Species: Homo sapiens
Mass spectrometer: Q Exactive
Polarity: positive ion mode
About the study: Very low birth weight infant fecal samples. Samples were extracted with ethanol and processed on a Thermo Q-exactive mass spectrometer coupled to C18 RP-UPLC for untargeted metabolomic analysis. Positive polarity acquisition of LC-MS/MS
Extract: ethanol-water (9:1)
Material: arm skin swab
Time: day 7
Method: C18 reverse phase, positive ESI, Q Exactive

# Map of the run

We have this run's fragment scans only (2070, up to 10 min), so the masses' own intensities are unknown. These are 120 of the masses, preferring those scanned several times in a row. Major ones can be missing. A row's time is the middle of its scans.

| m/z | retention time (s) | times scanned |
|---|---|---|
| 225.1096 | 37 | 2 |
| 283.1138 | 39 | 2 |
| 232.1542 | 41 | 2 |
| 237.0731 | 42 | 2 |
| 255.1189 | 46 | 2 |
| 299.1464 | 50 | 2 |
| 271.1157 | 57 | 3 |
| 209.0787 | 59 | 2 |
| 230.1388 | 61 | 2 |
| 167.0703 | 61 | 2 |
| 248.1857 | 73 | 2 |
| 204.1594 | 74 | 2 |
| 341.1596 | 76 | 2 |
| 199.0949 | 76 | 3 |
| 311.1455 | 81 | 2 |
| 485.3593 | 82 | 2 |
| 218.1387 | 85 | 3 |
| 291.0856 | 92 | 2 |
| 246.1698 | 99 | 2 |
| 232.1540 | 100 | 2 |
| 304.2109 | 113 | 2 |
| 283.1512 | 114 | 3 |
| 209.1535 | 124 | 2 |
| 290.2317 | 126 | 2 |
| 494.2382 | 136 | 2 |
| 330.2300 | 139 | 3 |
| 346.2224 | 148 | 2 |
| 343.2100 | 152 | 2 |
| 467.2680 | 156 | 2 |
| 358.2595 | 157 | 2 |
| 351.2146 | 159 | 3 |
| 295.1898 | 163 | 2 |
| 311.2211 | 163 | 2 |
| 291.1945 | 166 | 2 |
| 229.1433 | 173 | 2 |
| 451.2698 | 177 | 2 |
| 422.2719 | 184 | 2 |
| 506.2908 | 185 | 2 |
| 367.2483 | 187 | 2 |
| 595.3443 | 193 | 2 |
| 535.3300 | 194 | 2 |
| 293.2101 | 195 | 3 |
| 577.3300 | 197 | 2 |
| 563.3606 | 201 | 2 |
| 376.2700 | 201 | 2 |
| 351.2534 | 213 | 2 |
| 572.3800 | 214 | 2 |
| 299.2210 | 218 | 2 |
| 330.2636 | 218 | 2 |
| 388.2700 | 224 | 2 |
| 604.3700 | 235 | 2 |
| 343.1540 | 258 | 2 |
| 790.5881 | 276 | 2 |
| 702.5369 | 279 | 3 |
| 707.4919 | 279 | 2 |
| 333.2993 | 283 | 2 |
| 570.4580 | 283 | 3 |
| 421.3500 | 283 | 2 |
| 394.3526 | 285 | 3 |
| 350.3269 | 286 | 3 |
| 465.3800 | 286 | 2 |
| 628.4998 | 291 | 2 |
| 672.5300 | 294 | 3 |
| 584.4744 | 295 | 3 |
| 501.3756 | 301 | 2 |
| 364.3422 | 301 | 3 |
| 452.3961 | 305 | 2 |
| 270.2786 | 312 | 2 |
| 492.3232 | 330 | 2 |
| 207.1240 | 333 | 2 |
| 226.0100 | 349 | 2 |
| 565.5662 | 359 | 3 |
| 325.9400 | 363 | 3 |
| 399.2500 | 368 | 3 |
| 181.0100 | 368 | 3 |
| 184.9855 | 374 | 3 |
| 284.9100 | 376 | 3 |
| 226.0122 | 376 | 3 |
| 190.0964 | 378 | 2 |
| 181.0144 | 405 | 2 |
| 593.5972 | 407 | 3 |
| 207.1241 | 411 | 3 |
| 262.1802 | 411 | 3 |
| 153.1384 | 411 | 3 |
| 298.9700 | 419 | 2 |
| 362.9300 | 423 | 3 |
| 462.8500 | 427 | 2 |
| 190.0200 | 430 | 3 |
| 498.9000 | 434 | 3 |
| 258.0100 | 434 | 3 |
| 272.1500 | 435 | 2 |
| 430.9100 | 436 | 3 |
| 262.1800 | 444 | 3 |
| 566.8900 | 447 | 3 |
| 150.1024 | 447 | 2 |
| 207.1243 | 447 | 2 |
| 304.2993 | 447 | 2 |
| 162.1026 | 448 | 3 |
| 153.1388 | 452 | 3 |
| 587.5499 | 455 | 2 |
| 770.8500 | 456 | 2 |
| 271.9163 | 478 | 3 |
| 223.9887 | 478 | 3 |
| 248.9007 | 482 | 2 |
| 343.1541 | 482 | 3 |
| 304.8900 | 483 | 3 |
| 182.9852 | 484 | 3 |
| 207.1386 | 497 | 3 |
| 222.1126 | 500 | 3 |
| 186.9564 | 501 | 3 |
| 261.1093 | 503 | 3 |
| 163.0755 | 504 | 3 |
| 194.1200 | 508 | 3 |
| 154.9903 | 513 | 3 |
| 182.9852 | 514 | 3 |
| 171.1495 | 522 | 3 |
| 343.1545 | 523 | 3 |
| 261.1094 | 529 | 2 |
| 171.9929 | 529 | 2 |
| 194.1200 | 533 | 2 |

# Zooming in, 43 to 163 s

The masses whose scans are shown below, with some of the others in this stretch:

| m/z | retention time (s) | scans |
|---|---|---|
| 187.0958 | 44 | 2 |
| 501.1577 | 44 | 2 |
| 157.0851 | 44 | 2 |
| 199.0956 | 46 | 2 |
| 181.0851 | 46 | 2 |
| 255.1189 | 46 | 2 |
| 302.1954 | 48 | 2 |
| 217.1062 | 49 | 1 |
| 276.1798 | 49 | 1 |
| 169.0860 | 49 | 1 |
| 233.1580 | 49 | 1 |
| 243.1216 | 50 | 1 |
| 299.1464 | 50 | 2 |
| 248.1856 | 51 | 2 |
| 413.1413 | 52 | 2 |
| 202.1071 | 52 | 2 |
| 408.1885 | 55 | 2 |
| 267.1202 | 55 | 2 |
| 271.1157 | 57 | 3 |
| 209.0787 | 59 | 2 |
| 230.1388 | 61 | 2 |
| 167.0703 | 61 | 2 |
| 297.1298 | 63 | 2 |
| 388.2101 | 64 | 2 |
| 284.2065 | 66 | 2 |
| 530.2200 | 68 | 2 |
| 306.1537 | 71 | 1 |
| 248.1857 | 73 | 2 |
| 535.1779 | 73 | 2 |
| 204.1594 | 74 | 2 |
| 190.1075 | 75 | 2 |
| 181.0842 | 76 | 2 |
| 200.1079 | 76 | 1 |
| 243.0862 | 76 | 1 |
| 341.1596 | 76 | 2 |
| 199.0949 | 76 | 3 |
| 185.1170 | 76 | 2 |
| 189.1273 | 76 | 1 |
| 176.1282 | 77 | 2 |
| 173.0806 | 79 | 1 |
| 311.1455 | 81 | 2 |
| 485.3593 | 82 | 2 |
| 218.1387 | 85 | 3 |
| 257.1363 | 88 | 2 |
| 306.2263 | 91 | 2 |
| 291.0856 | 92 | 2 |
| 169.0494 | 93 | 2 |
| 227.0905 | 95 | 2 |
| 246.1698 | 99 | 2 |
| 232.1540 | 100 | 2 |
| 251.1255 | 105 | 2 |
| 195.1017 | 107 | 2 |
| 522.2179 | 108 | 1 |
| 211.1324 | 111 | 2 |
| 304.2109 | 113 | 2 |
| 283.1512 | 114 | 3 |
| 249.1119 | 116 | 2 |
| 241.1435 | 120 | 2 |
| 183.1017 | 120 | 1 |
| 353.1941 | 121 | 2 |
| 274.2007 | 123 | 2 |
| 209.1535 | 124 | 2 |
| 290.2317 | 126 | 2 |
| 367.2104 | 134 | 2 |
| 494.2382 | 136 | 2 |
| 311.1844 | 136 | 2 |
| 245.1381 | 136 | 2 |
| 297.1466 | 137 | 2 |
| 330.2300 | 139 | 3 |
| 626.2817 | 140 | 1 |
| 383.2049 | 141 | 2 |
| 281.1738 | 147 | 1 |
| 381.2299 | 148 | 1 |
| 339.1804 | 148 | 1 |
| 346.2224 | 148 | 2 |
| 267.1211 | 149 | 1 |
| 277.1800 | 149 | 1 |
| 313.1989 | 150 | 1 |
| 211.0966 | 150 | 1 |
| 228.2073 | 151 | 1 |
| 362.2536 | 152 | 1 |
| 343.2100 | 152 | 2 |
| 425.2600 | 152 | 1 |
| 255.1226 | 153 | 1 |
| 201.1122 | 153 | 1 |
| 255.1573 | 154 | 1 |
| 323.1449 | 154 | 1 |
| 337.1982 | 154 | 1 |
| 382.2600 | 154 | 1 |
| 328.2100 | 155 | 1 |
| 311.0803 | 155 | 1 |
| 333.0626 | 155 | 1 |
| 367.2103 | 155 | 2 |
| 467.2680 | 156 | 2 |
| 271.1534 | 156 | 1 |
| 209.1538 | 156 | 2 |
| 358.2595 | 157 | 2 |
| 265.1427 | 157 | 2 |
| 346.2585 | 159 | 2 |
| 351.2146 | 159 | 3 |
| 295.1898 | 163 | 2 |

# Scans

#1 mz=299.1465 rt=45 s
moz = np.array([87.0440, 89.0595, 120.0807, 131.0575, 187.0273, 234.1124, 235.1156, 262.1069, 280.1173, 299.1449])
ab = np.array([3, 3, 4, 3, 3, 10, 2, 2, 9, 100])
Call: Small ions: 120.0807 C8H10N+, 89.0595 C4H9O2+, 87.0440 C4H7O2+. Commonly read as 120.0807 (phenylalanine immonium), 89.0595 (polyethylene glycol unit), though other structures fit.

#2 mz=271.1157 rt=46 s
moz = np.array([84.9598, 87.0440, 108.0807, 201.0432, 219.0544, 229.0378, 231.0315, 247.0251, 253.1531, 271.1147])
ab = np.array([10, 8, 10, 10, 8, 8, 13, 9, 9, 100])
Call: Small ions: 108.0807 C7H10N+, 87.0440 C4H7O2+.

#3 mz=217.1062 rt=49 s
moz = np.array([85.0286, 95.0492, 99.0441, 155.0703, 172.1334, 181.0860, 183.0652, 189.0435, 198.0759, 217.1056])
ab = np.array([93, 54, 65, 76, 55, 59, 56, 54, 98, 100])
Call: Ion formula probably C9H14N4NaO+. This scan alone may not settle the call.

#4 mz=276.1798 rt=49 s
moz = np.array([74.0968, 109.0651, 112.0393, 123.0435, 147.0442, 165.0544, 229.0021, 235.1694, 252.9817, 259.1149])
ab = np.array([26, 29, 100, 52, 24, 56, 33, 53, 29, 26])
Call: Ion formula probably C13H26NO5+. Estimated probability 0.57.
Peak formulas, by exact mass:
74.0968 C4H12N+
109.0651 C7H9O+
112.0393 C5H6NO2+
123.0435 C7H7O2+
147.0442 C9H7O2+

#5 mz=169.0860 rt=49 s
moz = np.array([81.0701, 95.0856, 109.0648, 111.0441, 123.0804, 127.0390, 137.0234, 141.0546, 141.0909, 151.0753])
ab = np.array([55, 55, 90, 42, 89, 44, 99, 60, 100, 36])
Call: C9H13O3+; most likely C9H12O3 as [M+H]+. No structure assigned. Estimated probability 0.76.
Structure candidates for C9H12O3 [M+H]+, most likely first:
Epoxyoxophorone, CC1(C)CC(=O)C2OC2(C)C1=O, p=0.10
8-oxaspiro[4.5]decane-7,9-dione, O=C1CC2(CCCC2)CC(=O)O1, p=0.06
not listed, p=0.84
Peak formulas, by exact mass:
81.0701 C6H9+ loss of C3H4O3
95.0856 C7H11+ loss of C2H2O3
109.0648 C7H9O+ loss of C2H4O2
111.0441 C6H7O2+ loss of C3H6O
127.0390 C6H7O3+ loss of C3H6
141.0546 C7H9O3+ loss of C2H4
141.0909 C8H13O2+ loss of CO
151.0753 C9H11O2+ loss of H2O

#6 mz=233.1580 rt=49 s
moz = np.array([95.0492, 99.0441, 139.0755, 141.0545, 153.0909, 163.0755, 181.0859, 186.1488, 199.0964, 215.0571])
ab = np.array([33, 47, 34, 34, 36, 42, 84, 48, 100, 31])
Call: Ion formula probably C11H22NO4+. What was isolated is the M+1 isotope of that ion. Estimated probability 0.75.

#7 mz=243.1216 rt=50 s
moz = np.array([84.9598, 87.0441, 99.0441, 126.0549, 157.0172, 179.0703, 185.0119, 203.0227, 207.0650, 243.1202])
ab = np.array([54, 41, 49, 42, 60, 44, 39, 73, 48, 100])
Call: Small ions: 87.0441 C4H7O2+.

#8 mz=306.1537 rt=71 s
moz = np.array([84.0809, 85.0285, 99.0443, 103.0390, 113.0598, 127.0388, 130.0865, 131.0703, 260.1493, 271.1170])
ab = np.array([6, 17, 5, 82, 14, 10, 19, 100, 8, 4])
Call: Ion formula probably C13H24NO7+. Estimated probability 0.51.
Peak formulas, by exact mass:
84.0809 C5H10N+
85.0285 C4H5O2+
99.0443 C5H7O2+
103.0390 C4H7O3+
113.0598 C6H9O2+
127.0388 C6H7O3+
130.0865 C6H12NO2+
131.0703 C6H11O3+
260.1493 C12H22NO5+ loss of CH2O2
271.1170 C13H19O6+ loss of H2O + NH3

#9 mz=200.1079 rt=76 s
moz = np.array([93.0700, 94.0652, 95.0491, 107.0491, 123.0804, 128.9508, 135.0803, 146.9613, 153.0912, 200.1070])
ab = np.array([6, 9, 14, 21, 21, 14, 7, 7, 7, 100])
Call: C13H14NO+; most likely C13H13NO as [M+H]+. No structure assigned. Estimated probability 0.97.
Peak formulas, by exact mass:
93.0700 C7H9+
94.0652 C6H8N+
95.0491 C6H7O+
107.0491 C7H7O+ loss of C6H7N
135.0803 C9H11O+ loss of C4H3N
200.1070 C13H14NO+ precursor

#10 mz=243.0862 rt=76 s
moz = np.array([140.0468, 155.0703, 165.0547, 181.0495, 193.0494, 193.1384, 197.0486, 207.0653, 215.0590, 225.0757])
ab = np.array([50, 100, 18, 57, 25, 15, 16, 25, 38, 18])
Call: C11H15O6+; most likely C11H14O6 as [M+H]+. No structure assigned. Estimated probability 0.97.
Structure candidates for C11H14O6 [M+H]+, most likely first:
2,3-dihydroxy-1-(4-hydroxy-3,5-dimethoxyphenyl)propan-1-one, COc1cc(C(=O)C(O)CO)cc(OC)c1O, p=0.48
methyl 2-hydroxy-2-(4-hydroxy-3,5-dimethoxyphenyl)acetate, COC(=O)C(O)c1cc(OC)c(O)c(OC)c1, p=0.04
not listed, p=0.48
Peak formulas, by exact mass:
140.0468 C7H8O3+•
155.0703 C8H11O3+ loss of C3H4O3
165.0547 C9H9O3+ loss of C2H6O3
181.0495 C9H9O4+ loss of C2H6O2
193.0494 C10H9O4+
207.0653 C11H11O4+ loss of 2 H2O
225.0757 C11H13O5+ loss of H2O

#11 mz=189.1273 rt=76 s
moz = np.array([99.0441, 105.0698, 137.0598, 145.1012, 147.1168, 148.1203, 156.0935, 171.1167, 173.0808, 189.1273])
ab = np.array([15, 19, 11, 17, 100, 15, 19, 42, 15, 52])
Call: Ion formula C13H17O+; adduct and structure open. Estimated probability 0.93.
Peak formulas, by exact mass:
105.0698 C8H9+ loss of C5H8O
145.1012 C11H13+ loss of C2H4O
147.1168 C11H15+ loss of C2H2O
156.0935 C12H12+•
171.1167 C13H15+ loss of H2O
189.1273 C13H17O+ precursor

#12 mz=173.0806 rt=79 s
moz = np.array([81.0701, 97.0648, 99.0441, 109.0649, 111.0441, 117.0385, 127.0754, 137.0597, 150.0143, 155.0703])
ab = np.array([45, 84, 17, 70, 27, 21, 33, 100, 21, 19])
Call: Ion formula C8H13O4+; adduct and structure open. Estimated probability 0.99.
Peak formulas, by exact mass:
81.0701 C6H9+ loss of C2H4O4
97.0648 C6H9O+ loss of C2H4O3
99.0441 C5H7O2+ loss of C3H6O2
109.0649 C7H9O+ loss of CH2O2 + H2O
111.0441 C6H7O2+ loss of C2H6O2
127.0754 C7H11O2+ loss of CH2O2
137.0597 C8H9O2+ loss of 2 H2O
155.0703 C8H11O3+ loss of H2O

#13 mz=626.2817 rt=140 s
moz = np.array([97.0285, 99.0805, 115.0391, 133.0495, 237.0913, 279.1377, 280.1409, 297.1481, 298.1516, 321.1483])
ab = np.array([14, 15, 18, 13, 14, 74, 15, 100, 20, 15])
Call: C30H44NO13+; most likely C30H40O13 as [M+NH4]+. No structure assigned. Estimated probability 0.99. Likely class: Lignan glycosides.
Peak formulas, by exact mass:
97.0285 C5H5O2+
99.0805 C6H11O+
115.0391 C5H7O3+
133.0495 C5H9O4+
237.0913 C16H13O2+
279.1377 C19H19O2+
297.1481 C19H21O3+
321.1483 C21H21O3+

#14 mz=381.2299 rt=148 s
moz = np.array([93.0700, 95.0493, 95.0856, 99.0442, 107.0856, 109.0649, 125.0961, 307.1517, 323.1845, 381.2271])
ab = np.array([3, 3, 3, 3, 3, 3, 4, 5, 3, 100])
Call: Ion formula probably C21H33O6+. Estimated probability 0.74.
Peak formulas, by exact mass:
93.0700 C7H9+
95.0493 C6H7O+
95.0856 C7H11+
99.0442 C5H7O2+
107.0856 C8H11+
109.0649 C7H9O+
323.1845 C18H27O5+ loss of C3H6O
381.2271 C21H33O6+ precursor

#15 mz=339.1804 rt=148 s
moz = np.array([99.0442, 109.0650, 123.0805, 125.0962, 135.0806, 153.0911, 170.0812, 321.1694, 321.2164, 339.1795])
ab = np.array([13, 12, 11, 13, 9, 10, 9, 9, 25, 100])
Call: Ion formula C18H27O6+; adduct and structure open. This scan alone may not settle the call. Estimated probability 0.97.
Peak formulas, by exact mass:
99.0442 C5H7O2+
109.0650 C7H9O+
135.0806 C9H11O+
153.0911 C9H13O2+
321.1694 C18H25O5+ loss of H2O
339.1795 C18H27O6+ precursor

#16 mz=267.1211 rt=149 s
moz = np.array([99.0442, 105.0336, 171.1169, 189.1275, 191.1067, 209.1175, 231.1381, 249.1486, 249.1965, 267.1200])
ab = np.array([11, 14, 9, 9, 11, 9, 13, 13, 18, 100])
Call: Ion formula probably C12H20NaO5+. Estimated probability 0.56.
Peak formulas, by exact mass:
99.0442 C5H7O2+
105.0336 C7H5O+
191.1067 C12H15O2+
209.1175 C12H17O3+
267.1200 C12H20NaO5+ precursor

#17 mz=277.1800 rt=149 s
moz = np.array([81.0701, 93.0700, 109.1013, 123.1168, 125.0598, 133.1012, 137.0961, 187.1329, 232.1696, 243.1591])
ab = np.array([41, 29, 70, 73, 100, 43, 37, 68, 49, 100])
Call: Ion formula C17H25O3+; adduct and structure open. Estimated probability 1.00.
Peak formulas, by exact mass:
81.0701 C6H9+
93.0700 C7H9+
109.1013 C8H13+
123.1168 C9H15+
125.0598 C7H9O2+
133.1012 C10H13+
137.0961 C9H13O+
187.1329 C10H19O3+ loss of C7H6

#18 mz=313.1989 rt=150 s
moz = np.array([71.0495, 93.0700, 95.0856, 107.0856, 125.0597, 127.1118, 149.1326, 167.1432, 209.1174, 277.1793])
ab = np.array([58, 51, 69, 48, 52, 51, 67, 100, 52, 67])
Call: C17H29O5+; most likely C17H28O5 as [M+H]+. No structure assigned. Estimated probability 0.80.
Peak formulas, by exact mass:
71.0495 C4H7O+
93.0700 C7H9+
95.0856 C7H11+
107.0856 C8H11+
125.0597 C7H9O2+
127.1118 C8H15O+
149.1326 C11H17+
167.1432 C11H19O+
209.1174 C12H17O3+
277.1793 C17H25O3+ loss of 2 H2O

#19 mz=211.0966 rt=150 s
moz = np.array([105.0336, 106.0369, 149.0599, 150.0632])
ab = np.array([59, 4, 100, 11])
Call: Tentatively 2-(2-Hydroxyethoxy)ethyl benzoate, O=C(OCCOCCO)c1ccccc1 or a related isomer (C11H14O4, [M+H]+). Estimated probability 0.52.
Structure candidates for C11H14O4 [M+H]+, most likely first:
2-(2-Hydroxyethoxy)ethyl benzoate, O=C(OCCOCCO)c1ccccc1, p=0.44
not listed, p=0.56
Peak formulas, by exact mass:
105.0336 C7H5O+
149.0599 C9H9O2+ loss of C2H6O2

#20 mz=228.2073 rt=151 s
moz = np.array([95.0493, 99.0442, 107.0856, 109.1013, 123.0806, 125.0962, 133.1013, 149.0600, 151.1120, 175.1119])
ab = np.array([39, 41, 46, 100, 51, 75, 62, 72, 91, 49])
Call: Ion formula probably C12H26N3O+. This scan alone may not settle the call. Estimated probability 0.88.
Peak formulas, by exact mass:
95.0493 C6H7O+
107.0856 C8H11+
109.1013 C8H13+

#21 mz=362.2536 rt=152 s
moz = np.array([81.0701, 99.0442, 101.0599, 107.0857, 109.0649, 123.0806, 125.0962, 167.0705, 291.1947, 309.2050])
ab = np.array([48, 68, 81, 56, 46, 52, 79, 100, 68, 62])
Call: Tentatively delta14-9-PhytoF, CCC(O)C=CC(O)C1CC(O)C(CCCCCCCC(=O)O)O1 or a related isomer (C18H32O6, [M+NH4]+). Estimated probability 0.55.
Structure candidates for C18H32O6 [M+NH4]+, most likely first:
delta14-9-PhytoF, CCC(O)C=CC(O)C1CC(O)C(CCCCCCCC(=O)O)O1, p=0.07
FA 18:2+4O, CCC(O)C1CC(O)C(C=CC(O)CCCCCCCC(=O)O)O1, p=0.04
delta10-13-PhytoF, CCC1OC(C(O)C=CC(O)CCCCCCCC(=O)O)CC1O, p=0.03
not listed, p=0.86
Peak formulas, by exact mass:
81.0701 C6H9+
99.0442 C5H7O2+
101.0599 C5H9O2+
107.0857 C8H11+
109.0649 C7H9O+
167.0705 C9H11O3+
291.1947 C18H27O3+
309.2050 C18H29O4+ loss of 2 H2O + NH3

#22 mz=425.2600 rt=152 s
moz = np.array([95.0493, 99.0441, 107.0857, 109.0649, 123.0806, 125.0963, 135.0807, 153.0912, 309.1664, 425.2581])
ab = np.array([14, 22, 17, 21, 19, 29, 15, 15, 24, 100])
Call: Small ions: 107.0857 C8H11+.

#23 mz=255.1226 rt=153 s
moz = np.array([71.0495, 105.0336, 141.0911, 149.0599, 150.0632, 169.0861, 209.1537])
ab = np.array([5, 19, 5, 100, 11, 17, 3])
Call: [M+H]+ of C13H18O5; best candidate, uncertain: 2-[2-(2-hydroxyethoxy)ethoxy]ethyl benzoate, O=C(OCCOCCOCCO)c1ccccc1. Estimated probability 0.62.
Structure candidates for C13H18O5 [M+H]+, most likely first:
2-[2-(2-hydroxyethoxy)ethoxy]ethyl benzoate, O=C(OCCOCCOCCO)c1ccccc1, p=0.62
not listed, p=0.38
Peak formulas, by exact mass:
71.0495 C4H7O+
105.0336 C7H5O+
141.0911 C8H13O2+
149.0599 C9H9O2+
169.0861 C9H13O3+ loss of C4H6O2

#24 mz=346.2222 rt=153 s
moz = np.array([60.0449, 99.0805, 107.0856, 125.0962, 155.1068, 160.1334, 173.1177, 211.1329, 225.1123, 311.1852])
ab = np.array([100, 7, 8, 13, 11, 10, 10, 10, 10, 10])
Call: Ion formula probably C17H32NO6+. This scan alone may not settle the call. Estimated probability 0.80.
Peak formulas, by exact mass:
99.0805 C6H11O+
107.0856 C8H11+
155.1068 C9H15O2+
160.1334 C8H18NO2+
173.1177 C9H17O3+
211.1329 C12H19O3+
311.1852 C17H27O5+ loss of H2O + NH3

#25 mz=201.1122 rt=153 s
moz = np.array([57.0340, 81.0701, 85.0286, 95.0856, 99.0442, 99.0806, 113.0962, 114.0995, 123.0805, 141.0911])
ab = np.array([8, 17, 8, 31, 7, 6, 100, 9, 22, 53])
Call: C10H17O4+; most likely C10H16O4 as [M+H]+. No structure assigned. Estimated probability 0.86.
Peak formulas, by exact mass:
57.0340 C3H5O+
81.0701 C6H9+
85.0286 C4H5O2+
95.0856 C7H11+
99.0442 C5H7O2+
99.0806 C6H11O+
113.0962 C7H13O+ loss of C3H4O3
141.0911 C8H13O2+ loss of C2H4O2

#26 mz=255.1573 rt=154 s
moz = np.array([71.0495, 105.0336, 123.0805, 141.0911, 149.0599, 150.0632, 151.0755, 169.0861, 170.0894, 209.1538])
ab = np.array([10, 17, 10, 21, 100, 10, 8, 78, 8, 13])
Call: C14H23O4+; most likely C14H22O4 as [M+H]+. No structure assigned. Estimated probability 0.97.
Peak formulas, by exact mass:
71.0495 C4H7O+
105.0336 C7H5O+
141.0911 C8H13O2+
151.0755 C9H11O2+
169.0861 C9H13O3+ loss of C5H10O
209.1538 C13H21O2+ loss of CH2O2

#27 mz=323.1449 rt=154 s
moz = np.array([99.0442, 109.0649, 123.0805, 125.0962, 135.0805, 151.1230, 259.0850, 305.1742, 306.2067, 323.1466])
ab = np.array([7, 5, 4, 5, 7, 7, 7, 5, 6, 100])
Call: Ion formula C15H24NaO6+; adduct and structure open. This ion alone may not settle the call. Estimated probability 0.94.
Peak formulas, by exact mass:
99.0442 C5H7O2+
109.0649 C7H9O+
135.0805 C9H11O+
323.1466 C15H24NaO6+ precursor

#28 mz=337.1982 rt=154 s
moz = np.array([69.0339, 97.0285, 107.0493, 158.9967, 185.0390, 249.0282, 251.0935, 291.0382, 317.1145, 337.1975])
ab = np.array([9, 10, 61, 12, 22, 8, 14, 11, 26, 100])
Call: Ion formula probably C17H30NaO5+. Estimated probability 0.59.
Peak formulas, by exact mass:
69.0339 C4H5O+
97.0285 C5H5O2+
107.0493 C7H7O+
337.1975 C17H30NaO5+ precursor

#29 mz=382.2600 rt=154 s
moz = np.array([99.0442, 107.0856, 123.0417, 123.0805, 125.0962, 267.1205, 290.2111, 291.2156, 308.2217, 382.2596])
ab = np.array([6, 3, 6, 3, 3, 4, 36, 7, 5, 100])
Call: Ion formula probably C21H36NO5+. Estimated probability 0.73.
Peak formulas, by exact mass:
99.0442 C5H7O2+
107.0856 C8H11+
290.2111 C18H28NO2+ loss of C3H8O3
308.2217 C18H30NO3+ loss of C3H6O2
382.2596 C21H36NO5+ precursor

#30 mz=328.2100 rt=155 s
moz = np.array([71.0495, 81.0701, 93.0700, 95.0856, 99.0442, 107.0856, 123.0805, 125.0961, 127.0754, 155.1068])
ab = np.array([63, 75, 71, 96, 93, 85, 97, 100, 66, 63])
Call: Ion formula probably C17H30NO5+. This scan alone may not settle the call. Estimated probability 0.86.
Peak formulas, by exact mass:
71.0495 C4H7O+
81.0701 C6H9+
93.0700 C7H9+
95.0856 C7H11+
99.0442 C5H7O2+
107.0856 C8H11+
127.0754 C7H11O2+
155.1068 C9H15O2+

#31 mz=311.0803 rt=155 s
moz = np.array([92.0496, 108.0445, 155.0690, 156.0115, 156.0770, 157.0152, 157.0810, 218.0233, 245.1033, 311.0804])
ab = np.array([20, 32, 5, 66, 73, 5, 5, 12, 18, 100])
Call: [M+H]+ of Sulfadimethoxine (C12H14N4O4S); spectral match. COc1cc(NS(=O)(=O)c2ccc(N)cc2)nc(OC)n1 Alternative with the same formula: Sulfadoxine (COc1ncnc(NS(=O)(=O)c2ccc(N)cc2)c1OC).
Peak formulas, by exact mass:
92.0496 C6H6N+
108.0445 C6H6NO+
156.0115 C6H6NO2S+
156.0770 C6H10N3O2+
218.0233 C6H8N3O4S+ loss of C6H7N
245.1033 C12H13N4O2+ loss of H2O2S
311.0804 C12H15N4O4S+ precursor

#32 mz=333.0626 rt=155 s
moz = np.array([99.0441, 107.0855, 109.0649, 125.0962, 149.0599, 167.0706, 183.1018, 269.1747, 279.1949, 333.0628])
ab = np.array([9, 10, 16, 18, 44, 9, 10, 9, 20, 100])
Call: Appears at about the same time as scan 31, and the two masses fit one molecule, C12H14N4O4S, as [M+H]+ there and [M+Na]+ here. [M+Na]+ of C12H14N4O4S; probably Sulfadimethoxine, COc1cc(NS(=O)(=O)c2ccc(N)cc2)nc(OC)n1 or a near isomer. This ion alone may not settle the call. Estimated probability 0.71.
Peak formulas, by exact mass:
99.0441 C5H7O2+
107.0855 C8H11+
109.0649 C7H9O+
149.0599 C9H9O2+
167.0706 C9H11O3+
183.1018 C11H14NNa+•
333.0628 C12H14N4NaO4S+ precursor

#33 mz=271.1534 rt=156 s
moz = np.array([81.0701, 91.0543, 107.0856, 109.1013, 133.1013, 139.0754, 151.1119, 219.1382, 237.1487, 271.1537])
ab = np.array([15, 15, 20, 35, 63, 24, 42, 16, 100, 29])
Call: Ion formula probably C14H23O5+. This scan alone may not settle the call. Estimated probability 0.69.
Peak formulas, by exact mass:
81.0701 C6H9+
91.0543 C7H7+
107.0856 C8H11+
109.1013 C8H13+
133.1013 C10H13+
139.0754 C8H11O2+
151.1119 C10H15O+
271.1537 C14H23O5+ precursor

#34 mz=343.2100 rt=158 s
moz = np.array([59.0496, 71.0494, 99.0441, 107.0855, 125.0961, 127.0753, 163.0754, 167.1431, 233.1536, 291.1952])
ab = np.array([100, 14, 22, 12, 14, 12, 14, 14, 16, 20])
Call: Ion formula probably C18H31O6+. Estimated probability 0.78.
Peak formulas, by exact mass:
59.0496 C3H7O+
71.0494 C4H7O+
99.0441 C5H7O2+
107.0855 C8H11+
127.0753 C7H11O2+
163.0754 C10H11O2+
167.1431 C11H19O+
233.1536 C15H21O2+

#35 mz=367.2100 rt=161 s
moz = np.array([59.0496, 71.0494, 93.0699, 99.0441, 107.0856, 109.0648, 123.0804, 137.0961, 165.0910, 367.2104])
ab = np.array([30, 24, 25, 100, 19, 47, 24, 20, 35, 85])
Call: Appears at about the same time as scan 21, and together they fit one molecule, C18H32O6, as [M+NH4]+ there and [M+Na]+ here. Going by this scan only: C20H31O6+; most likely C20H30O6 as [M+H]+. No structure assigned. This scan alone may not settle the call. Estimated probability 0.75.
Peak formulas, by exact mass:
59.0496 C3H7O+
71.0494 C4H7O+
93.0699 C7H9+
99.0441 C5H7O2+
107.0856 C8H11+
109.0648 C7H9O+
137.0961 C9H13O+
165.0910 C10H13O2+
367.2104 C20H31O6+ precursor

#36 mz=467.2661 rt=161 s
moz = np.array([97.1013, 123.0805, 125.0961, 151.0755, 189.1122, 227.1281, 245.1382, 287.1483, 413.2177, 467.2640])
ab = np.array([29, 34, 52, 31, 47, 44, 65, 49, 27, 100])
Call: Candidate ion formulas, none certain: C25H39O8+ 0.58; C26H35N4O4+ 0.19. Under C25H39O8+: assigned ions: 413.2177 C21H33O8+, 287.1483 C14H23O6+, 245.1382 C12H21O5+, 227.1281 C12H19O4+, 189.1122 C9H17O4+, 151.0755 C9H11O2+, 97.1013 C7H13+.

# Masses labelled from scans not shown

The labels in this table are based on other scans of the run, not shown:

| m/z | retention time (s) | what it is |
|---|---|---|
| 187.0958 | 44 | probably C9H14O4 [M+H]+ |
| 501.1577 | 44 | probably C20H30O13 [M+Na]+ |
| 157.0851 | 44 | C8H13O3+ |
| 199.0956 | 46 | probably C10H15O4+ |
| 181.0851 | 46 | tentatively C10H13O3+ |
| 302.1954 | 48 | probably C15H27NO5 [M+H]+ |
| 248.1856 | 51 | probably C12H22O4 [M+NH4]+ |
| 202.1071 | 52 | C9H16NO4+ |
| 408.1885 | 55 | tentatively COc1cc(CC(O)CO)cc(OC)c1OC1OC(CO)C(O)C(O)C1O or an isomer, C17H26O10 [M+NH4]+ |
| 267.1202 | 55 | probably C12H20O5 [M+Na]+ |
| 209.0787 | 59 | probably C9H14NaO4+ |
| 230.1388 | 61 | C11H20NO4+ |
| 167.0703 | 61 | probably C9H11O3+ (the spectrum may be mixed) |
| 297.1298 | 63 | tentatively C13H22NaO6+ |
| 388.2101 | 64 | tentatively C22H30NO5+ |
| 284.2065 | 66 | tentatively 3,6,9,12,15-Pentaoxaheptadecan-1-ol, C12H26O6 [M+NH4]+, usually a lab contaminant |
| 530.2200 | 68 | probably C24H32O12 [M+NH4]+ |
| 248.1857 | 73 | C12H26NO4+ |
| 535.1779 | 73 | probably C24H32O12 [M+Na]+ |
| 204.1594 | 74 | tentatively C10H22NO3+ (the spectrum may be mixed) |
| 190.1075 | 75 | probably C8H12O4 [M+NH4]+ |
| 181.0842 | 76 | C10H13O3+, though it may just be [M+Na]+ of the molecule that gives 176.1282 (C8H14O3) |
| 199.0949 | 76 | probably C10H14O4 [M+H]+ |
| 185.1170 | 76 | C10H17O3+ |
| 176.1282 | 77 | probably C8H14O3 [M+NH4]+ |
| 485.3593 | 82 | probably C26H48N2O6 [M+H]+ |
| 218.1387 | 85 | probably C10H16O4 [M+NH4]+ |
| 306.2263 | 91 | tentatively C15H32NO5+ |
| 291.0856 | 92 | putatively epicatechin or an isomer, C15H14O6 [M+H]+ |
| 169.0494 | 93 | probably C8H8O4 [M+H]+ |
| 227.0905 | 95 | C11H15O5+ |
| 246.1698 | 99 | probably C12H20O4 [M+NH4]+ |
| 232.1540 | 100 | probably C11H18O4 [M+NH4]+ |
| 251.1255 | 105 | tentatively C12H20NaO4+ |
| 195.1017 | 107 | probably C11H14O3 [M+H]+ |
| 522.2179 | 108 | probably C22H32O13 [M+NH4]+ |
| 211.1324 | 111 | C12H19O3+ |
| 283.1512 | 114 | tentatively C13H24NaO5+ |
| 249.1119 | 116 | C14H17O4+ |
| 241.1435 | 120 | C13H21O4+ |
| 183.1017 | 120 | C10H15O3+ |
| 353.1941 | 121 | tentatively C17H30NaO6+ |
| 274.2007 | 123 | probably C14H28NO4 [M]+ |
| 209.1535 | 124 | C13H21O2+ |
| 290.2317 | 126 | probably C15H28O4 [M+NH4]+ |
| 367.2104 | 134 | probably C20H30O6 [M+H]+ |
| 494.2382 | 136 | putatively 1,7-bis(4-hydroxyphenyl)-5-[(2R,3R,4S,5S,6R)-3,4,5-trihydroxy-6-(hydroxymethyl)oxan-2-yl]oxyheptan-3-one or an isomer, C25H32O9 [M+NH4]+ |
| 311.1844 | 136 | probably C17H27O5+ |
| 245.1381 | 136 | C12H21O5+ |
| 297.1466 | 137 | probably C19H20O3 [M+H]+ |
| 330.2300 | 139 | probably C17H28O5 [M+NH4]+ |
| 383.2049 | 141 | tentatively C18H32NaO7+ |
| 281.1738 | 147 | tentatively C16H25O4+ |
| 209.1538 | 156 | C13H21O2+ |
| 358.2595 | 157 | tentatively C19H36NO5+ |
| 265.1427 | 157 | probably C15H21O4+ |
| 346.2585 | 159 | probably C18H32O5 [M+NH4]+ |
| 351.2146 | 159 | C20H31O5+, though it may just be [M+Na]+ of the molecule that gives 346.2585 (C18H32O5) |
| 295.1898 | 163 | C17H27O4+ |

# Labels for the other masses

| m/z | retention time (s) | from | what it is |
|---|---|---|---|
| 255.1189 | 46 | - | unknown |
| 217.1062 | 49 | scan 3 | tentatively C9H14N4NaO+ |
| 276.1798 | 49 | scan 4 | tentatively C13H26NO5+ |
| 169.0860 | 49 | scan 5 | probably C9H12O3 [M+H]+ |
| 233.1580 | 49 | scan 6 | perhaps an isotope peak of C11H22NO4+ |
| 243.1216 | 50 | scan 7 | unknown |
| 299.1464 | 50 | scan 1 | unknown |
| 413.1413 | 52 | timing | probably [M+Na]+ of the molecule that gives 408.1885 (tentatively COc1cc(CC(O)CO)cc(OC)c1OC1OC(CO)C(O)C(O)C1O or an isomer) |
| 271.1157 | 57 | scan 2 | unknown |
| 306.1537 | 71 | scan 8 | tentatively C13H24NO7+ |
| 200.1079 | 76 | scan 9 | probably C13H13NO [M+H]+ |
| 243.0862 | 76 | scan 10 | probably C11H14O6 [M+H]+ |
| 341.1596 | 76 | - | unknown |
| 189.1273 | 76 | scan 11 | C13H17O+ |
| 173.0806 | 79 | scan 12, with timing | probably [M+H]+ of the molecule that gives 190.1075 (C8H12O4) |
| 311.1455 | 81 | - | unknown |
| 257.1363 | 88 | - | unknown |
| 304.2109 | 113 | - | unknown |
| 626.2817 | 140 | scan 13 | probably C30H40O13 [M+NH4]+ |
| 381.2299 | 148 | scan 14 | tentatively C21H33O6+ |
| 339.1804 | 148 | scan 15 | probably C18H27O6+ |
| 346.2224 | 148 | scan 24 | tentatively C17H32NO6+ |
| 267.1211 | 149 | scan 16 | tentatively C12H20NaO5+ |
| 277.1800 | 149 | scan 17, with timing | probably [M+H-2H2O]+ of the molecule that gives 313.1989 (C17H28O5) |
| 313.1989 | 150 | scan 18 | probably C17H28O5 [M+H]+ |
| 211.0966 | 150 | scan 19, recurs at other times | tentatively 2-(2-Hydroxyethoxy)ethyl benzoate or an isomer, C11H14O4 [M+H]+, usually a lab contaminant (perhaps background, or a peak's tail) |
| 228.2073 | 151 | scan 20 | tentatively C12H26N3O+ |
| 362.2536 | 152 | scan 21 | tentatively delta14-9-PhytoF or an isomer, C18H32O6 [M+NH4]+ |
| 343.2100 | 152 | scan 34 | tentatively C18H31O6+ |
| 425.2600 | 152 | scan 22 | unknown |
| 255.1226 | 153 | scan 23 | tentatively 2-[2-(2-hydroxyethoxy)ethoxy]ethyl benzoate, C13H18O5 [M+H]+, usually a lab contaminant |
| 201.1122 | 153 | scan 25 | probably C10H16O4 [M+H]+ |
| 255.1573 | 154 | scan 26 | probably C14H22O4 [M+H]+ |
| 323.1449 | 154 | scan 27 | probably C15H24NaO6+ |
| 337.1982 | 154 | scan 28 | tentatively C17H30NaO5+ |
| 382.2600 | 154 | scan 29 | tentatively C21H36NO5+ |
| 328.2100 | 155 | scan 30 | tentatively C17H30NO5+ |
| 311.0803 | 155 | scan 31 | putatively Sulfadimethoxine or an isomer, C12H14N4O4S [M+H]+, often an added standard |
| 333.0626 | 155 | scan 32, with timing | probably [M+Na]+ of the molecule that gives 311.0803 (putatively Sulfadimethoxine or an isomer), often an added standard |
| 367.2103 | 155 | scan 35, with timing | probably C20H30O6 [M+H]+, though it may just be [M+Na]+ of the molecule that gives 362.2536 (tentatively delta14-9-PhytoF or an isomer) |
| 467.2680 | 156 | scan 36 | unknown |
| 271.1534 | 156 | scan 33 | tentatively C14H23O5+ |

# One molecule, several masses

- At 55 s, 2 masses probably come from one molecule, tentatively COc1cc(CC(O)CO)cc(OC)c1OC1OC(CO)C(O)C(O)C1O or an isomer (C17H26O10): 408.1885 [M+NH4]+ and 413.1413 [M+Na]+.
- At 75 s, 2 masses probably come from one molecule, C8H12O4: 190.1075 [M+NH4]+ and 173.0806 [M+H]+.
- At 150 s, 2 masses probably come from one molecule, C17H28O5: 313.1989 [M+H]+ and 277.1800 [M+H-2H2O]+.
- At 155 s, 2 masses probably come from one molecule, putatively Sulfadimethoxine or an isomer (C12H14N4O4S), often an added standard: 311.0803 [M+H]+ and 333.0626 [M+Na]+.